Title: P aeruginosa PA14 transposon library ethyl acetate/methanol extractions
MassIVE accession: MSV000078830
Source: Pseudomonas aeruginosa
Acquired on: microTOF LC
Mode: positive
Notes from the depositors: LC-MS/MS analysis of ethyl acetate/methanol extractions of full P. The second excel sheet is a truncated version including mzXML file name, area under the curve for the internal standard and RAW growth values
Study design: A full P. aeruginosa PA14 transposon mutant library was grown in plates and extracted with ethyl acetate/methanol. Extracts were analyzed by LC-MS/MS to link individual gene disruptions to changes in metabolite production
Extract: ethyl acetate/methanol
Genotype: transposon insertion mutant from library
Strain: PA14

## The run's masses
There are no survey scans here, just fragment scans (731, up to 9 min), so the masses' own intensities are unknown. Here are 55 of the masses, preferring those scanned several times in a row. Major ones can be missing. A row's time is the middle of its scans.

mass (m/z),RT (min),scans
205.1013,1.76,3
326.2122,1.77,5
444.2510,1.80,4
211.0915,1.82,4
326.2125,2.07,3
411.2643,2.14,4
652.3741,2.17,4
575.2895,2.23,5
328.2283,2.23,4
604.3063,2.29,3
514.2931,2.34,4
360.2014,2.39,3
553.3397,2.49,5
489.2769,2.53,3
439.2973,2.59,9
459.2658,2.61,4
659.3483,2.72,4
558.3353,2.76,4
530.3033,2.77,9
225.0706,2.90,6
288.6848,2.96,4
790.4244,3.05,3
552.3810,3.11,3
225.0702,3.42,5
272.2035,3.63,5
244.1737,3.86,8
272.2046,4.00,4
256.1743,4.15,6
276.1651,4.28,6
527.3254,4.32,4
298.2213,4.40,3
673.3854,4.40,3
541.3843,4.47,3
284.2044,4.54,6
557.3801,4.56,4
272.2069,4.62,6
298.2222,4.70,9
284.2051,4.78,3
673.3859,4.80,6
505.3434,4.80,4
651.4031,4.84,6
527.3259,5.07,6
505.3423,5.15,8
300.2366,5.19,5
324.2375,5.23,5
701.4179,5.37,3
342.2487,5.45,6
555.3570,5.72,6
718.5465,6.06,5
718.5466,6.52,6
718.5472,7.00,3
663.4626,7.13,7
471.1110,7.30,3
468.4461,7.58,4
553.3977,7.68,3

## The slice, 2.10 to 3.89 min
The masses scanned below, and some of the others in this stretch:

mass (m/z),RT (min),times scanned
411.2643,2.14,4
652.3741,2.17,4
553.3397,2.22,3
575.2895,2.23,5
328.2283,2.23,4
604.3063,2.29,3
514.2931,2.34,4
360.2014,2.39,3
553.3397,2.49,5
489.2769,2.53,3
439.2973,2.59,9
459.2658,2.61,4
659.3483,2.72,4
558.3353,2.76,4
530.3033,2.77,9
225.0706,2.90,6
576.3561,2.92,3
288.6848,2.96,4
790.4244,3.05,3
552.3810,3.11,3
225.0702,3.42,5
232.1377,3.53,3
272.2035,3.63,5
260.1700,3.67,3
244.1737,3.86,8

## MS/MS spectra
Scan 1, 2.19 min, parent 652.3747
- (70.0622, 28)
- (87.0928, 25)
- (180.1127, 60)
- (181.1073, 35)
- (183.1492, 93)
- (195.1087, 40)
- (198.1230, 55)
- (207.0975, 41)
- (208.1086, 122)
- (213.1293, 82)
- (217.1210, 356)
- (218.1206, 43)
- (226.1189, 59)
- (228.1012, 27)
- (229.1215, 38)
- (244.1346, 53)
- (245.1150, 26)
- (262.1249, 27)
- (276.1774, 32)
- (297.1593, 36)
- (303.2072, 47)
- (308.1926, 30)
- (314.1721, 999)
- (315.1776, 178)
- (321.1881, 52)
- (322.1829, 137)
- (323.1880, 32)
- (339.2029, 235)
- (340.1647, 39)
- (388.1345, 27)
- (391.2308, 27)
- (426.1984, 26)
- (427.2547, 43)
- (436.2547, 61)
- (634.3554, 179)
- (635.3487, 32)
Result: C30H50N7O9+; most likely C30H49N7O9 as [M+H]+. No structure assigned. A better scan would help confirm this.
Candidates for C30H49N7O9 [M+H]+, with the chance of each: CC(C)CC(NC(=O)C1CCCN1C(=O)C(N)CCC(N)=O)C(=O)N1CCCC1C(=O)N1CCCC1C(=O)NC(C(=O)O)C(C)O (in silico) 11%; not listed 89%
Peak formulas, by exact mass: 180.1127 = C9H14N3O+; 183.1492 = C10H19N2O+; 198.1230 = C9H16N3O2+; 208.1086 = C10H14N3O2+; 226.1189 = C10H16N3O3+; 634.3554 = C30H48N7O8+ loss of H2O

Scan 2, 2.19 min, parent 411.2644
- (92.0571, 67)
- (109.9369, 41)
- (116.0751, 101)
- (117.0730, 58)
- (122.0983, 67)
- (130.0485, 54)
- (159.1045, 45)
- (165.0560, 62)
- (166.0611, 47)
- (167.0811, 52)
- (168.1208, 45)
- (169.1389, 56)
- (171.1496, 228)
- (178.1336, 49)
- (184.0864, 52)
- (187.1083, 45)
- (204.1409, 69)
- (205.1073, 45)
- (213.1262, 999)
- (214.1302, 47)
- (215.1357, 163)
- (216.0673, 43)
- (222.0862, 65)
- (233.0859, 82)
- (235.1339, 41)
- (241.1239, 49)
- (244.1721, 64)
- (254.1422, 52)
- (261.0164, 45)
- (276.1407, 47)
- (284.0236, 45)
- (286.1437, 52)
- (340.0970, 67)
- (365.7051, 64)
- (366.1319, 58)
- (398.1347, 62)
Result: Tentatively CC(C)C(N)C(=O)NC(C(=O)N1CCCC1C(=O)N1CCCC1C(=O)O)C(C)C or a related isomer (C20H34N4O5, [M+H]+). A better scan would help confirm this.
Peak formulas, by exact mass: 122.0983 = C8H12N+; 165.0560 = C9H9O3+; 166.0611 = C7H8N3O2+; 167.0811 = C8H11N2O2+; 171.1496 = C9H19N2O+; 178.1336 = C10H16N3+; 184.0864 = C11H10N3+; 187.1083 = C8H15N2O3+; 213.1262 = C15H17O+; 216.0673 = C12H10NO3+; 222.0862 = C10H12N3O3+ loss of C10H23NO2; 233.0859 = C7H13N4O5+ loss of C13H22; 235.1339 = C14H19O3+ loss of C6H16N4O2; 244.1721 = C16H22NO+ loss of C4H13N3O4; 286.1437 = C17H20NO3+

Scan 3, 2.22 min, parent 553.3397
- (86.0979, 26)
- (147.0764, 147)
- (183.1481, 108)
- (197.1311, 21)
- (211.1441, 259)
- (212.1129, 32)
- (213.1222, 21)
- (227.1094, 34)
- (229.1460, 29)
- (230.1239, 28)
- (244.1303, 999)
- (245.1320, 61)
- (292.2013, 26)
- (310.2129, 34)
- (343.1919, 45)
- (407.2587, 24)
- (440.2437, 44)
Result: Tentatively CC(C)CC(N)C(=O)N1CCCC1C(=O)NC(C(=O)N1CCCC1C(=O)NC(CCC(N)=O)C(=O)O)C(C)C or a related isomer (C26H44N6O7, [M+H]+).
Peak formulas, by exact mass: 147.0764 = C5H11N2O3+; 183.1481 = C10H19N2O+; 211.1441 = C11H19N2O2+

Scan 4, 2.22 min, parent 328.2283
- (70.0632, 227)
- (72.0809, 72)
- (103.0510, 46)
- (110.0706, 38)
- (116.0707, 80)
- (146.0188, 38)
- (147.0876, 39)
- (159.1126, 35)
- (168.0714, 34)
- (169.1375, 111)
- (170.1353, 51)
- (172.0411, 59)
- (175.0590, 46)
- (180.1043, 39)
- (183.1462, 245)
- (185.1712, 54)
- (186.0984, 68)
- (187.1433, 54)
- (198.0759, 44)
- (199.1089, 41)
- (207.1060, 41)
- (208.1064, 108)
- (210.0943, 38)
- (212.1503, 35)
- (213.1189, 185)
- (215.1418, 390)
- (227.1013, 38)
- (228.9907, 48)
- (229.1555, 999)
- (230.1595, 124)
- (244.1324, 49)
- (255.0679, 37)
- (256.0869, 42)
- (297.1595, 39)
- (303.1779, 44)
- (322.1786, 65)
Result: Tentatively Ile-Pro-Val, CCC(C)C(N)C(=O)N1CCCC1C(=O)NC(C(=O)O)C(C)C or a related isomer (C16H29N3O4, [M+H]+).
Peak formulas, by exact mass: 72.0809 = C4H10N+; 103.0510 = C3H7N2O2+; 116.0707 = C5H10NO2+; 172.0411 = C10H6NO2+; 187.1433 = C9H19N2O2+ loss of C7H11NO2; 198.0759 = C9H12NO4+ loss of C7H18N2; 199.1089 = C9H15N2O3+ loss of C7H15NO; 215.1418 = C15H19O+; 229.1555 = C11H21N2O3+ loss of C5H9NO

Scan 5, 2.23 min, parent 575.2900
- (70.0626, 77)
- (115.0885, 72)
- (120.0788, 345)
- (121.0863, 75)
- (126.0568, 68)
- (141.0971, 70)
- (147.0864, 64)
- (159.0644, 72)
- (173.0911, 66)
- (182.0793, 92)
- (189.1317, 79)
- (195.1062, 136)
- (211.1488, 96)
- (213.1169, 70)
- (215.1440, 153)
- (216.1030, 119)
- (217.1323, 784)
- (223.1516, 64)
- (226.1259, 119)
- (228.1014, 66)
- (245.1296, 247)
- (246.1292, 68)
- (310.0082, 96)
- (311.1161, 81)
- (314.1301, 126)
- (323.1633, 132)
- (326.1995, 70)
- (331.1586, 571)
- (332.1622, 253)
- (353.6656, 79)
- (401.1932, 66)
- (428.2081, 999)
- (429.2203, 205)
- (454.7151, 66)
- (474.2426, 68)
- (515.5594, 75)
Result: Tentatively NC(=O)CCC(NC(=O)C1CCCN1C(=O)C1CCCN1C(=O)C(N)Cc1ccccc1)C(=O)NC(CO)C(=O)O or a related isomer (C27H38N6O8, [M+H]+). A better scan would help confirm this.
Peak formulas, by exact mass: 115.0885 = C5H11N2O+; 121.0863 = C5H13O3+; 126.0568 = C6H8NO2+; 147.0864 = C4H11N4O2+; 173.0911 = C7H13N2O3+; 213.1169 = C5H17N4O5+; 215.1440 = C15H19O+; 216.1030 = C13H14NO2+; 217.1323 = C13H17N2O+; 226.1259 = C8H20NO6+; 228.1014 = C14H14NO2+; 246.1292 = C18H16N+

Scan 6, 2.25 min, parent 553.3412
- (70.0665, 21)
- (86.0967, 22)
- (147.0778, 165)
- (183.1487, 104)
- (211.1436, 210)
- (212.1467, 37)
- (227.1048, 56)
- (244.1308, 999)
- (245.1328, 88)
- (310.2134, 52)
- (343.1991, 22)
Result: Tentatively CC(C)CC(N)C(=O)N1CCCC1C(=O)NC(C(=O)N1CCCC1C(=O)NC(CCC(N)=O)C(=O)O)C(C)C or a related isomer (C26H44N6O7, [M+H]+).
Peak formulas, by exact mass: 147.0778 = C5H11N2O3+; 183.1487 = C10H19N2O+; 211.1436 = C11H19N2O2+

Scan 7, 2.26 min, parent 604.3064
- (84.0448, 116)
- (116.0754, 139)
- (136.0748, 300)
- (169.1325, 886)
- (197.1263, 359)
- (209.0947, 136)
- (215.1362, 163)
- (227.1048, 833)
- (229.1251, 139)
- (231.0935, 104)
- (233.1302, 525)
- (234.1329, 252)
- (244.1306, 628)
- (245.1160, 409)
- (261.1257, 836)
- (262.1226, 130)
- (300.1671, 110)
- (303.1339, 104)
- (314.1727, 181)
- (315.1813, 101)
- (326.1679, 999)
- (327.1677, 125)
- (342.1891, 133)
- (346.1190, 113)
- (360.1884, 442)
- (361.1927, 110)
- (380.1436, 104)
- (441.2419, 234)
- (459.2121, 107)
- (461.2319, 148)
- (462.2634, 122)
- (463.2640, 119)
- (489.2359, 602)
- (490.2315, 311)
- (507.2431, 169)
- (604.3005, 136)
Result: C29H42N5O9+; most likely C29H41N5O9 as [M+H]+. No structure assigned. A better scan would help confirm this.
Candidates for C29H41N5O9 [M+H]+, with the chance of each: beta-casochemotide-1, CC(C)C(NC(=O)C1CCCN1C(=O)C(N)Cc1ccc(O)cc1)C(=O)NC(CCC(=O)O)C(=O)N1CCCC1C(=O)O 43%; not listed 57%
Peak formulas, by exact mass: 84.0448 = C4H6NO+; 136.0748 = C8H10NO+; 169.1325 = C9H17N2O+; 209.0947 = C15H13O+; 262.1226 = C18H16NO+; 303.1339 = C16H19N2O4+; 461.2319 = C24H33N2O7+ loss of C5H9N3O2; 462.2634 = C24H36N3O6+ loss of C5H6N2O3; 489.2359 = C24H33N4O7+ loss of C5H9NO2; 507.2431 = C24H35N4O8+ loss of C5H7NO; 604.3005 = C29H42N5O9+ precursor

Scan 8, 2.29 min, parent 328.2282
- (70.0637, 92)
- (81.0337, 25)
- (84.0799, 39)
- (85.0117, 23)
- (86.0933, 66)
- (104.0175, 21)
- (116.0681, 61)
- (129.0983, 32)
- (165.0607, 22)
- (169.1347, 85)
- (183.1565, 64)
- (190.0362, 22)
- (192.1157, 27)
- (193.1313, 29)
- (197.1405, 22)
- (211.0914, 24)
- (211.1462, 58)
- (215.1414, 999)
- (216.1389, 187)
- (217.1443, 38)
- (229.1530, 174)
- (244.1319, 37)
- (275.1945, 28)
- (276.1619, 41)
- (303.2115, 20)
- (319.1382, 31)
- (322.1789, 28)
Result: Ion formula probably C21H30NO2+. The call may need more than this one scan.
Candidates for C21H29NO2 [M+H]+, with the chance of each: 1-hydroxy-3-methyl-2-[(E)-undec-2-enyl]quinolin-4-one, CCCCCCCCC=CCc1c(C)c(=O)c2ccccc2n1O 6%; CCCCCCC=CCCCCc1cc(O)c2ccccc2[n+]1[O-] (in silico) 6%; not listed 88%
Peak formulas, by exact mass: 70.0637 = C4H8N+; 211.1462 = C16H19+ loss of C5H11NO2; 215.1414 = C15H19O+ loss of C6H11NO; 216.1389 = C14H18NO+ loss of C7H12O

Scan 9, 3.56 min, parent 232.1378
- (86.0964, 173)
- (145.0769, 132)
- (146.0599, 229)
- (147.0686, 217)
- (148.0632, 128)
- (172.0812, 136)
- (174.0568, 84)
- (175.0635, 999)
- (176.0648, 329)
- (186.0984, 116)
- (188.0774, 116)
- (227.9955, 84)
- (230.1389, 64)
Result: Likely calcium adduct ion: CaC13H22N+. A better scan would help confirm this.

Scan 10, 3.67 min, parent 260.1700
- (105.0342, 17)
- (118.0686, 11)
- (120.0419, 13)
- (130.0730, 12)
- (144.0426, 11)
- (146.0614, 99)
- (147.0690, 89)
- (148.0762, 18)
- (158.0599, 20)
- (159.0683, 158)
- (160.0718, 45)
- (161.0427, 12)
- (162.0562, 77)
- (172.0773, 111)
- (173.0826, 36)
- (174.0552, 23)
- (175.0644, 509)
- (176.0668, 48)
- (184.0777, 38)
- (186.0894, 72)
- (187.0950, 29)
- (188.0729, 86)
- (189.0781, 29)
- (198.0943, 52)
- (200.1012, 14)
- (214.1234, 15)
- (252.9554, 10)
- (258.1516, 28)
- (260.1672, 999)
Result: Likely calcium adduct ion: CaC15H26N+.

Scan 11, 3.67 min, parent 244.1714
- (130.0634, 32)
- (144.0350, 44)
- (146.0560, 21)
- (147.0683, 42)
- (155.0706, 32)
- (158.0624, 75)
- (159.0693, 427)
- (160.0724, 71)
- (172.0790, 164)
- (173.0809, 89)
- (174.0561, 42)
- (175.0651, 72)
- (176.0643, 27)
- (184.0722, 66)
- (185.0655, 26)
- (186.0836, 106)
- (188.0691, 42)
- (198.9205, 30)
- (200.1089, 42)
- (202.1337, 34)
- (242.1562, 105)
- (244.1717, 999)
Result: C16H22NO+; most likely C16H21NO as [M+H]+. No structure assigned.

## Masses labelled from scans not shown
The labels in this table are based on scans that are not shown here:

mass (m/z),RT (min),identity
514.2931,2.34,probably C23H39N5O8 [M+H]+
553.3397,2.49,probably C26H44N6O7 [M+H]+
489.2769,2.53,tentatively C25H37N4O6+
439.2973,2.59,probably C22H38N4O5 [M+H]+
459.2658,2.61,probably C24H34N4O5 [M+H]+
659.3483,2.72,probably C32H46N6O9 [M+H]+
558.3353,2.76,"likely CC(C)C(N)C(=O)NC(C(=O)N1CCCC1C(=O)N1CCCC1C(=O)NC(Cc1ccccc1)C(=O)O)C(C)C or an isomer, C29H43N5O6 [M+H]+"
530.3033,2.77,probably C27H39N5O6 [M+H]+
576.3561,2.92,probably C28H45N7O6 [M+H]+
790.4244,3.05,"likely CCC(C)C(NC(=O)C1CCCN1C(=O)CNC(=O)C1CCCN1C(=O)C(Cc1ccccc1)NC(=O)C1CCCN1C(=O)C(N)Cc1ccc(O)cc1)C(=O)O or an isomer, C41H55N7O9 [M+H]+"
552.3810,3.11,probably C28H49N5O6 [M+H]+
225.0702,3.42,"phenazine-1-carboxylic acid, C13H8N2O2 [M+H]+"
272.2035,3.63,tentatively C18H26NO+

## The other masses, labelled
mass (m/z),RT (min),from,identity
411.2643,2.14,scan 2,"tentatively CC(C)C(N)C(=O)NC(C(=O)N1CCCC1C(=O)N1CCCC1C(=O)O)C(C)C or an isomer, C20H34N4O5 [M+H]+"
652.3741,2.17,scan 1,probably C30H49N7O9 [M+H]+
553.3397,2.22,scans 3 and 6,"tentatively CC(C)CC(N)C(=O)N1CCCC1C(=O)NC(C(=O)N1CCCC1C(=O)NC(CCC(N)=O)C(=O)O)C(C)C or an isomer, C26H44N6O7 [M+H]+"
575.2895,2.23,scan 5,"tentatively NC(=O)CCC(NC(=O)C1CCCN1C(=O)C1CCCN1C(=O)C(N)Cc1ccccc1)C(=O)NC(CO)C(=O)O or an isomer, C27H38N6O8 [M+H]+"
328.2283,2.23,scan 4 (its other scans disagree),"tentatively Ile-Pro-Val or an isomer, C16H29N3O4 [M+H]+"
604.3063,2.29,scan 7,probably C29H41N5O9 [M+H]+
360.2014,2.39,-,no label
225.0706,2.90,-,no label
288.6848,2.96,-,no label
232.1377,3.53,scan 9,probably a calcium adduct ion
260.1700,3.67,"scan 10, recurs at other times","probably a calcium adduct ion (perhaps background, or a peak's tail)"
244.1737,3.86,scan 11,probably C16H21NO [M+H]+